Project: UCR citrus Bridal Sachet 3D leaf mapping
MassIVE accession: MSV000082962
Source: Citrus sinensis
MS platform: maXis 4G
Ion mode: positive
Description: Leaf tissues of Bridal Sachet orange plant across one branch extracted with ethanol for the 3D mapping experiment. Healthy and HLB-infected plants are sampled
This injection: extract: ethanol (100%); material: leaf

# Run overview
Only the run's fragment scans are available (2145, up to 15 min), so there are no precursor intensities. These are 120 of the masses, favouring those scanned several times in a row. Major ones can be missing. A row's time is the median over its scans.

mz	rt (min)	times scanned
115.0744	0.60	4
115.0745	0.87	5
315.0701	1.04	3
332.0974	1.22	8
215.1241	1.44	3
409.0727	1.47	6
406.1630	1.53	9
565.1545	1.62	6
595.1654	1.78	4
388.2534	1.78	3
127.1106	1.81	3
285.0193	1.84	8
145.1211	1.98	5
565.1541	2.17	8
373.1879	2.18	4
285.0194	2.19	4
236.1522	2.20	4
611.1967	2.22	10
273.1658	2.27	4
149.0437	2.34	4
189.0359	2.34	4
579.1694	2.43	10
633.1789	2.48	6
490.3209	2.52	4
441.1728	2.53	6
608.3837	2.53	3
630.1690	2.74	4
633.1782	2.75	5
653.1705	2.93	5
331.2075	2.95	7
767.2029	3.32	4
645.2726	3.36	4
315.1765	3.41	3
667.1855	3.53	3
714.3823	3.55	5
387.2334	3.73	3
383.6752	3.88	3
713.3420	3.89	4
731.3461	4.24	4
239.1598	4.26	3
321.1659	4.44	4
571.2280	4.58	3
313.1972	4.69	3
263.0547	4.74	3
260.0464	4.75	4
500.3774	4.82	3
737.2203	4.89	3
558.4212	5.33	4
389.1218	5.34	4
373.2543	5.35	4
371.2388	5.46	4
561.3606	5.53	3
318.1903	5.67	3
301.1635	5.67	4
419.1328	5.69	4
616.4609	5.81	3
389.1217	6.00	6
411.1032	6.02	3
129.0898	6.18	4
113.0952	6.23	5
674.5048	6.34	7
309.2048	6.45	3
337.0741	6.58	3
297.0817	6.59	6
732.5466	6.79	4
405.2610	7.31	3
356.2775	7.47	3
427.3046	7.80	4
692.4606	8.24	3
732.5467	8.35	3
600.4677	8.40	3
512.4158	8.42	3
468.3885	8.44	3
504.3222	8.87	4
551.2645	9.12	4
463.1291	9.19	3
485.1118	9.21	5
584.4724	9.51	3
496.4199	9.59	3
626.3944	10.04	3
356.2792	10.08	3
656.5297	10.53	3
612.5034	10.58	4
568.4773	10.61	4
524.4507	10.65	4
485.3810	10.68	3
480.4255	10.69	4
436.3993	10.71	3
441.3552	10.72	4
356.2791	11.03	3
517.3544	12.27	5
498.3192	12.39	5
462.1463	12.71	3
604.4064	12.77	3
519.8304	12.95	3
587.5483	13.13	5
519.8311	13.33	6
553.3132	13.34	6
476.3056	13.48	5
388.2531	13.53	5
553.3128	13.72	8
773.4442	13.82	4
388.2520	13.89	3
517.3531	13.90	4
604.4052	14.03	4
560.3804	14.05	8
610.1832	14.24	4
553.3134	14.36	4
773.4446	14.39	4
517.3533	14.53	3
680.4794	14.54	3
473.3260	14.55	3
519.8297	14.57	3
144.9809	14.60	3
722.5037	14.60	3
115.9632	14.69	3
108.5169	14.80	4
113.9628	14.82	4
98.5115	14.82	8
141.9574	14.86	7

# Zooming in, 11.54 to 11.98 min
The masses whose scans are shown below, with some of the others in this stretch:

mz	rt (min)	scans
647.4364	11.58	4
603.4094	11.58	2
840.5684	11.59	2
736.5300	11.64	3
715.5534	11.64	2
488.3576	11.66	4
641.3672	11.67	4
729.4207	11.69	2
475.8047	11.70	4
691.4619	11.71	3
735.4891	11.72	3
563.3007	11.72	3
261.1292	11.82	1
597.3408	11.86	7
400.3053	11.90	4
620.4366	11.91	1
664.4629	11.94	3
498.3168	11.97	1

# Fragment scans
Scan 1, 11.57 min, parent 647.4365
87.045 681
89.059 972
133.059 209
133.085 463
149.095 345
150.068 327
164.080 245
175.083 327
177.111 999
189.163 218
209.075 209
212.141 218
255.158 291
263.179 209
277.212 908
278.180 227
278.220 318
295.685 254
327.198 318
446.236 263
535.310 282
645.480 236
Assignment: Ion formula probably C34H63O11+. A better scan would help confirm this. Estimated probability 0.77.
Structure candidates for C34H62O11 [M+H]+, most likely first: Oxtoxynol-10, CC(C)(C)CC(C)(C)c1ccc(OCCOCCOCCOCCOCCOCCOCCOCCOCCOCCO)cc1 (14%) | CC(C)(C)c1ccc(OCCOCCOCCOCCOCCOCCOCCOCCOCCOCCO)c(C(C)(C)C)c1 (10%) | CCCCOCCOCCOCCOCCOCCOCCOCCOCCOCCOCC(CCCC)Oc1ccccc1 (3%) | CCCCCCCCc1ccc(OCCOCCOCCOCCOCCOCCOCCOCCOCCOCCO)cc1 (3%) | CCCCCCCCc1ccccc1OCCOCCOCCOCCOCCOCCOCCOCCOCCOCCO (3%) | other (67%)
Peaks: 535.310: C26H47O11+ | 327.198: C14H31O8+ | 277.212: C18H29O2+ | 263.179: C20H23+ | 255.158: C14H23O4+ | 189.163: C14H21+ | 177.111: C8H17O4+ | 149.095: C10H13O+ | 133.085: C6H13O3+ | 89.059: C4H9O2+ | 87.045: C4H7O2+

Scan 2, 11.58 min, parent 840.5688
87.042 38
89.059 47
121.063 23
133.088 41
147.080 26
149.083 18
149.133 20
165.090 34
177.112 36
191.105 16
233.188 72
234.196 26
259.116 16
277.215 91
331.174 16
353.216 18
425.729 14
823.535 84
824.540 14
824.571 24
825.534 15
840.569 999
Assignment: Composition C42H82NO15+; not identified further. A better scan would help confirm this. Estimated probability 0.92.
Peaks: 840.569: precursor | 823.535: C42H79O15+ loss of NH3 | 353.216: C16H33O8+ | 331.174: C16H27O7+ | 277.215: C18H29O2+ | 259.116: C12H19O6+ | 233.188: C16H25O+ | 191.105: C12H15O2+ | 177.112: C8H17O4+ | 165.090: C10H13O2+ | 149.133: C11H17+ | 147.080: C10H11O+ | 121.063: C8H9O+ | 89.059: C4H9O2+ | 87.042: C4H7O2+

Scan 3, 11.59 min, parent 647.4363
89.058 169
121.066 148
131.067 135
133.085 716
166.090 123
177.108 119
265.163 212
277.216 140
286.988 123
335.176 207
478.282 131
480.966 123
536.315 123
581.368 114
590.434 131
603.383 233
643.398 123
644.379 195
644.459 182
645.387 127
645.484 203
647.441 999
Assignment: Ion formula probably C34H63O11+.

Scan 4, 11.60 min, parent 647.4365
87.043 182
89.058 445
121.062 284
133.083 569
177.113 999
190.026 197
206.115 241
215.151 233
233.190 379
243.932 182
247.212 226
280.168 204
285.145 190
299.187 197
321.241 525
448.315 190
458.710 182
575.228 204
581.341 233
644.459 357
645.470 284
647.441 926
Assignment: Ion formula probably C34H63O11+.

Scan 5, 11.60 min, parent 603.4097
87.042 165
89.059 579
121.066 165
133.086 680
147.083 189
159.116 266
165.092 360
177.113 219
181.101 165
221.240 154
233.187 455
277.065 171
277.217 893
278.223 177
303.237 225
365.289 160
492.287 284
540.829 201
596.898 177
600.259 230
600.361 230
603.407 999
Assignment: Ion formula probably C32H59O10+.

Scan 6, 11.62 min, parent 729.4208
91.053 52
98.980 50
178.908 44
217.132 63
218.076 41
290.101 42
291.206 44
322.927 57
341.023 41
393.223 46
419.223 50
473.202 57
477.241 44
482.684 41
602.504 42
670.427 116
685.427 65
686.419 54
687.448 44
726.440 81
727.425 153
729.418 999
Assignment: Ion formula probably C36H66KO12+. Another ion of the same compound would help confirm this.

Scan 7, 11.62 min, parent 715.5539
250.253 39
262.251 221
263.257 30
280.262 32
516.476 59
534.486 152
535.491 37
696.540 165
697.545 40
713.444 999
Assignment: Ion formula probably C40H76NO9+. The selected precursor is its M+1 isotope peak.

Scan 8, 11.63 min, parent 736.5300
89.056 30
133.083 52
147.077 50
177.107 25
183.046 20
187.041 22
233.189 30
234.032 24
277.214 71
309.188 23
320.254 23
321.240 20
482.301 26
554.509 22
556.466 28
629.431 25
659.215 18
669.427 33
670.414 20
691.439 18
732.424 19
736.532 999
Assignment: A weak lead: HexCer 34:2;O3, C40H75NO9, [M+Na]+. Another ion of the same compound would help confirm this. Estimated probability 0.55.
Peaks: 736.532: precursor | 556.466: C34H63NNaO3+ | 554.509: C34H68NO4+ | 320.254: C18H35NNaO2+ | 309.188: C14H29O7+ | 147.077: C8H12NaO+

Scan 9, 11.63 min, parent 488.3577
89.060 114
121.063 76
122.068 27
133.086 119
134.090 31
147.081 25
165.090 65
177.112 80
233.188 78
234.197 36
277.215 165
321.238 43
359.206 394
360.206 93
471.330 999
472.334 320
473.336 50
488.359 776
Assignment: [M+NH4]+ of C26H46O7, probably CC(C)(C)CC(C)(C)c1ccc(OCCOCCOCCOCCOCCOCCO)cc1. Estimated probability 0.76. Class: Benzene and substituted derivatives.
Structure candidates for C26H46O7 [M+NH4]+, most likely first: CC(C)(C)CC(C)(C)c1ccc(OCCOCCOCCOCCOCCOCCO)cc1 (76%) | other (24%)
Peaks: 488.359: precursor | 471.330: C26H47O7+ loss of NH3 | 359.206: C18H31O7+ (*c1ccc(OCCOCCOCCOCCOCCOCCO)cc1) | 233.188: C16H25O+ (*CCOc1ccc(C(C)(C)CC(C)(C)C)cc1) | 165.090: C10H13O2+ | 121.063: C8H9O+

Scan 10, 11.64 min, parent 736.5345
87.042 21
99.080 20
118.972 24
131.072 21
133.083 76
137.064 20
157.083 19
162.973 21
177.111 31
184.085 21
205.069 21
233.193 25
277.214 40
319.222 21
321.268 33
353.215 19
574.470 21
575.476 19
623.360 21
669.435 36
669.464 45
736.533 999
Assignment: Composition C40H75NNaO9+; not identified further. Estimated probability 0.95. Class: Sphingolipids. Another ion of the same compound would help confirm this.
Peaks: 736.533: precursor | 353.215: C16H33O8+ | 319.222: C18H32NaO3+ | 157.083: C6H14NaO3+ | 118.972: C4NaO3+ | 99.080: C6H11O+ | 87.042: C4H7O2+

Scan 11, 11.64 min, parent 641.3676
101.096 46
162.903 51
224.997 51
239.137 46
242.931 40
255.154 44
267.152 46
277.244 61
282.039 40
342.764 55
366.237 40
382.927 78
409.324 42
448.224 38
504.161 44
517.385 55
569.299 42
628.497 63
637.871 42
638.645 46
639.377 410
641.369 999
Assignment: Ion formula probably C32H58KO10+. Another ion of the same compound would help confirm this.

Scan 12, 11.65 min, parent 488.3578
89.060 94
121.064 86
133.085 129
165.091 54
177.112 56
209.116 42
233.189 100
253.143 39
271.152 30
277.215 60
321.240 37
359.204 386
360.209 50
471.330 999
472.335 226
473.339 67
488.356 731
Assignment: [M+NH4]+ of C26H46O7, probably CC(C)(C)CC(C)(C)c1ccc(OCCOCCOCCOCCOCCOCCO)cc1. Estimated probability 0.77. Class: Benzene and substituted derivatives.
Structure candidates for C26H46O7 [M+NH4]+, most likely first: CC(C)(C)CC(C)(C)c1ccc(OCCOCCOCCOCCOCCOCCO)cc1 (77%) | other (23%)
Peaks: 488.356: precursor | 471.330: C26H47O7+ loss of NH3 | 359.204: C18H31O7+ (*c1ccc(OCCOCCOCCOCCOCCOCCO)cc1) | 233.189: C16H25O+ (*CCOc1ccc(C(C)(C)CC(C)(C)C)cc1) | 209.116: C12H17O3+ | 165.091: C10H13O2+ | 121.064: C8H9O+

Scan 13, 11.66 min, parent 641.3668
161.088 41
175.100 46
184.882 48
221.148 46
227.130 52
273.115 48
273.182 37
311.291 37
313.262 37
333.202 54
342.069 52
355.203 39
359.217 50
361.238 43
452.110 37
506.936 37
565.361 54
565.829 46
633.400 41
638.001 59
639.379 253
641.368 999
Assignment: Ion formula probably C32H58KO10+. Another ion of the same compound would help confirm this.

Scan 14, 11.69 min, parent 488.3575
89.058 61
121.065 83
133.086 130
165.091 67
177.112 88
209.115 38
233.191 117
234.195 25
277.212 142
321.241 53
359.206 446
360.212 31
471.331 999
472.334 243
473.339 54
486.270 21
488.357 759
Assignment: [M+NH4]+ of C26H46O7, probably CC(C)(C)CC(C)(C)c1ccc(OCCOCCOCCOCCOCCOCCO)cc1. Estimated probability 0.77. Class: Benzene and substituted derivatives.
Structure candidates for C26H46O7 [M+NH4]+, most likely first: CC(C)(C)CC(C)(C)c1ccc(OCCOCCOCCOCCOCCOCCO)cc1 (77%) | other (23%)
Peaks: 488.357: precursor | 471.331: C26H47O7+ loss of NH3 | 359.206: C18H31O7+ (*c1ccc(OCCOCCOCCOCCOCCOCCO)cc1) | 233.191: C16H25O+ (*CCOc1ccc(C(C)(C)CC(C)(C)C)cc1) | 165.091: C10H13O2+ | 121.065: C8H9O+

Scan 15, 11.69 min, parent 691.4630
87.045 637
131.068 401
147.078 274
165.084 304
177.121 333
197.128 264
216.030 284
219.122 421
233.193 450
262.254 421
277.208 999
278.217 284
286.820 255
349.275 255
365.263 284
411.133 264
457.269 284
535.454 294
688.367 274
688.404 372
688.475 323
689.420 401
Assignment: Ion formula probably C36H67O12+. A better scan would help confirm this. Much of the strong signal is not assigned to this ion.

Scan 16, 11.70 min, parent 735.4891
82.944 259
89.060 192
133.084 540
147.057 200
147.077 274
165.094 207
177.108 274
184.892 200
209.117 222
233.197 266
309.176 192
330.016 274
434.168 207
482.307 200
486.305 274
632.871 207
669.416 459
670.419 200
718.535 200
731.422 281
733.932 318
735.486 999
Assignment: Ion formula probably C38H71O13+. A better scan would help confirm this. Much of the strong signal is not assigned to this ion.

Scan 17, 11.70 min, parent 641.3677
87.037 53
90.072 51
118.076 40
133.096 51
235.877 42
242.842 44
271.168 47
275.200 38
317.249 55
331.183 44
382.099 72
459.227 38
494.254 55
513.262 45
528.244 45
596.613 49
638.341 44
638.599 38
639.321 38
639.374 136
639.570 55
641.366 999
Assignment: Composition C32H58KO10+; not identified further. Another ion of the same compound would help confirm this.

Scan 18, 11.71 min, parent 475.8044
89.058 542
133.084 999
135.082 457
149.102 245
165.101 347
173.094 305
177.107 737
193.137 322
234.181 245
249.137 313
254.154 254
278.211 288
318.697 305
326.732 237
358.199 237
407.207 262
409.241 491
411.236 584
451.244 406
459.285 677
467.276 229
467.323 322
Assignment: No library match. No confident formula. Fragments with one fitting formula: 89.058 C4H9O2+. Often a marker: 89.058 (polyethylene glycol unit); isomers are possible.

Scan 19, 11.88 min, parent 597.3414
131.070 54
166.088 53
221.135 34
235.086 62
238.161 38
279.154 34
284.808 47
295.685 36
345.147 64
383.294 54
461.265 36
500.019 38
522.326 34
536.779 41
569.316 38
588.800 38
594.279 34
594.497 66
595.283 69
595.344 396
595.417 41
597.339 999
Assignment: Composition C30H54KO9+; not identified further. Another ion of the same compound would help confirm this.

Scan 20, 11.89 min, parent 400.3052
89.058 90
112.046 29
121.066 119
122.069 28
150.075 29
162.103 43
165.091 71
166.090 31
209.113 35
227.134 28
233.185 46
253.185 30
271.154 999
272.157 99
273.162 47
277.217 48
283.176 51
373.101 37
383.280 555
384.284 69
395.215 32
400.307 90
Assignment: [M+NH4]+ of C22H38O5; best candidate, uncertain: Triton X-45(n=4), CC(C)(C)CC(C)(C)c1ccc(OCCOCCOCCOCCO)cc1. Estimated probability 0.66. Class: Benzene and substituted derivatives.
Structure candidates for C22H38O5 [M+NH4]+, most likely first: Triton X-45(n=4), CC(C)(C)CC(C)(C)c1ccc(OCCOCCOCCOCCO)cc1 (66%) | CCCCCC(C)(C)c1ccc(OCCOCCOCCOCCO)cc1 (3%) | other (31%)
Peaks: 400.307: precursor | 383.280: C22H39O5+ loss of NH3 | 271.154: C14H23O5+ | 165.091: C10H13O2+

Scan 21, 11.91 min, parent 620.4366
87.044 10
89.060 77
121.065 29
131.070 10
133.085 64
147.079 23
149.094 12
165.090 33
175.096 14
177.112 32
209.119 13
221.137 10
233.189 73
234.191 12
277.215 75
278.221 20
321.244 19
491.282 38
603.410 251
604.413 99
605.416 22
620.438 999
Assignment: [M+NH4]+ of C32H58O10; best candidate, uncertain: Igepal CA, CC(C)(C)CC(C)(C)c1ccc(OCCOCCOCCOCCOCCOCCOCCOCCOCCO)cc1. Estimated probability 0.59. Class: Benzene and substituted derivatives.
Structure candidates for C32H58O10 [M+NH4]+, most likely first: Igepal CA, CC(C)(C)CC(C)(C)c1ccc(OCCOCCOCCOCCOCCOCCOCCOCCOCCO)cc1 (59%) | CCCCCCCCc1ccc(OCCOCCOCCOCCOCCOCCOCCOCCOCCO)cc1 (13%) | other (28%)
Peaks: 620.438: precursor | 603.410: C32H59O10+ loss of NH3 | 491.282: C24H43O10+ | 277.215: C18H29O2+ | 233.189: C16H25O+ | 177.112: C8H17O4+ | 175.096: C8H15O4+ | 165.090: C10H13O2+ | 149.094: C10H13O+ | 147.079: C10H11O+ | 133.085: C6H13O3+ | 121.065: C8H9O+ | 89.060: C4H9O2+ | 87.044: C4H7O2+

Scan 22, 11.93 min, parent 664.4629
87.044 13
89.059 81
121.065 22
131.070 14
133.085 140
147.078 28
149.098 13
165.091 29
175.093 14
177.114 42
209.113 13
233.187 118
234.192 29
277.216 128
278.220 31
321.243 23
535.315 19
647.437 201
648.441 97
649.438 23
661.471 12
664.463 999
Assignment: Composition C34H66NO11+; not identified further. Estimated probability 0.99. Class: Benzene and substituted derivatives.
Peaks: 664.463: precursor | 647.437: C34H63O11+ loss of NH3 | 321.243: C20H33O3+ | 277.216: C18H29O2+ | 233.187: C16H25O+ | 165.091: C10H13O2+ | 133.085: C6H13O3+ | 131.070: C6H11O3+ | 121.065: C8H9O+ | 89.059: C4H9O2+ | 87.044: C4H7O2+

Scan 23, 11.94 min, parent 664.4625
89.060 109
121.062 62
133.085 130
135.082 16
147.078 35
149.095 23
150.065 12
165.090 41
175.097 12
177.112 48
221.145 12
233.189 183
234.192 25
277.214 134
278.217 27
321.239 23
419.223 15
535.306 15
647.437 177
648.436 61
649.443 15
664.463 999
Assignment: Composition C34H66NO11+; not identified further. Estimated probability 0.99. Class: Benzene and substituted derivatives.
Peaks: 664.463: precursor | 648.436: C33H62NO11+ loss of CH4 | 647.437: C34H63O11+ loss of NH3 | 535.306: C26H47O11+ | 419.223: C20H35O9+ | 321.239: C20H33O3+ | 277.214: C18H29O2+ | 233.189: C16H25O+ | 177.112: C8H17O4+ | 175.097: C8H15O4+ | 165.090: C10H13O2+ | 149.095: C10H13O+ | 147.078: C10H11O+ | 133.085: C6H13O3+ | 89.060: C4H9O2+

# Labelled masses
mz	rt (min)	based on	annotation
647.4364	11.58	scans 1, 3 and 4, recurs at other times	tentatively C34H63O11+ (perhaps background, or a peak's tail)
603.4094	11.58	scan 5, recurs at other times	tentatively C32H59O10+ (perhaps background, or a peak's tail)
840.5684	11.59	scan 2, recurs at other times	probably C42H82NO15+ (perhaps background, or a peak's tail)
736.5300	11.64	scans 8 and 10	tentatively HexCer 34:2;O3, C40H75NO9 [M+Na]+
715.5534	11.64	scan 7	perhaps an isotope peak of C40H76NO9+
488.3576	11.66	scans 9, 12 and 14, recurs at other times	likely CC(C)(C)CC(C)(C)c1ccc(OCCOCCOCCOCCOCCOCCO)cc1, C26H46O7 [M+NH4]+, usually a lab contaminant (perhaps background, or a peak's tail)
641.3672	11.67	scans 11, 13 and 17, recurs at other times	tentatively C32H58KO10+ (perhaps background, or a peak's tail)
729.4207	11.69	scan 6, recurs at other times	tentatively C36H66KO12+ (perhaps background, or a peak's tail)
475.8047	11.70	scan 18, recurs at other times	unlabelled (perhaps background, or a peak's tail)
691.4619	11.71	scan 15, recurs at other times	tentatively C36H67O12+ (the spectrum may be mixed) (perhaps background, or a peak's tail)
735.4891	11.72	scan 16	tentatively C38H71O13+ (the spectrum may be mixed)
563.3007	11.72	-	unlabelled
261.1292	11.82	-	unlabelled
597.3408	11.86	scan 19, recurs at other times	probably C30H54KO9+ (perhaps background, or a peak's tail)
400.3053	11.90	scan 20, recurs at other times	tentatively Triton X-45(n=4), C22H38O5 [M+NH4]+, usually a lab contaminant (perhaps background, or a peak's tail)
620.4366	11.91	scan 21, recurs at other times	tentatively Igepal CA, C32H58O10 [M+NH4]+, usually a lab contaminant (perhaps background, or a peak's tail)
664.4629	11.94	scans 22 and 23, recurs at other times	C34H66NO11+ (perhaps background, or a peak's tail)
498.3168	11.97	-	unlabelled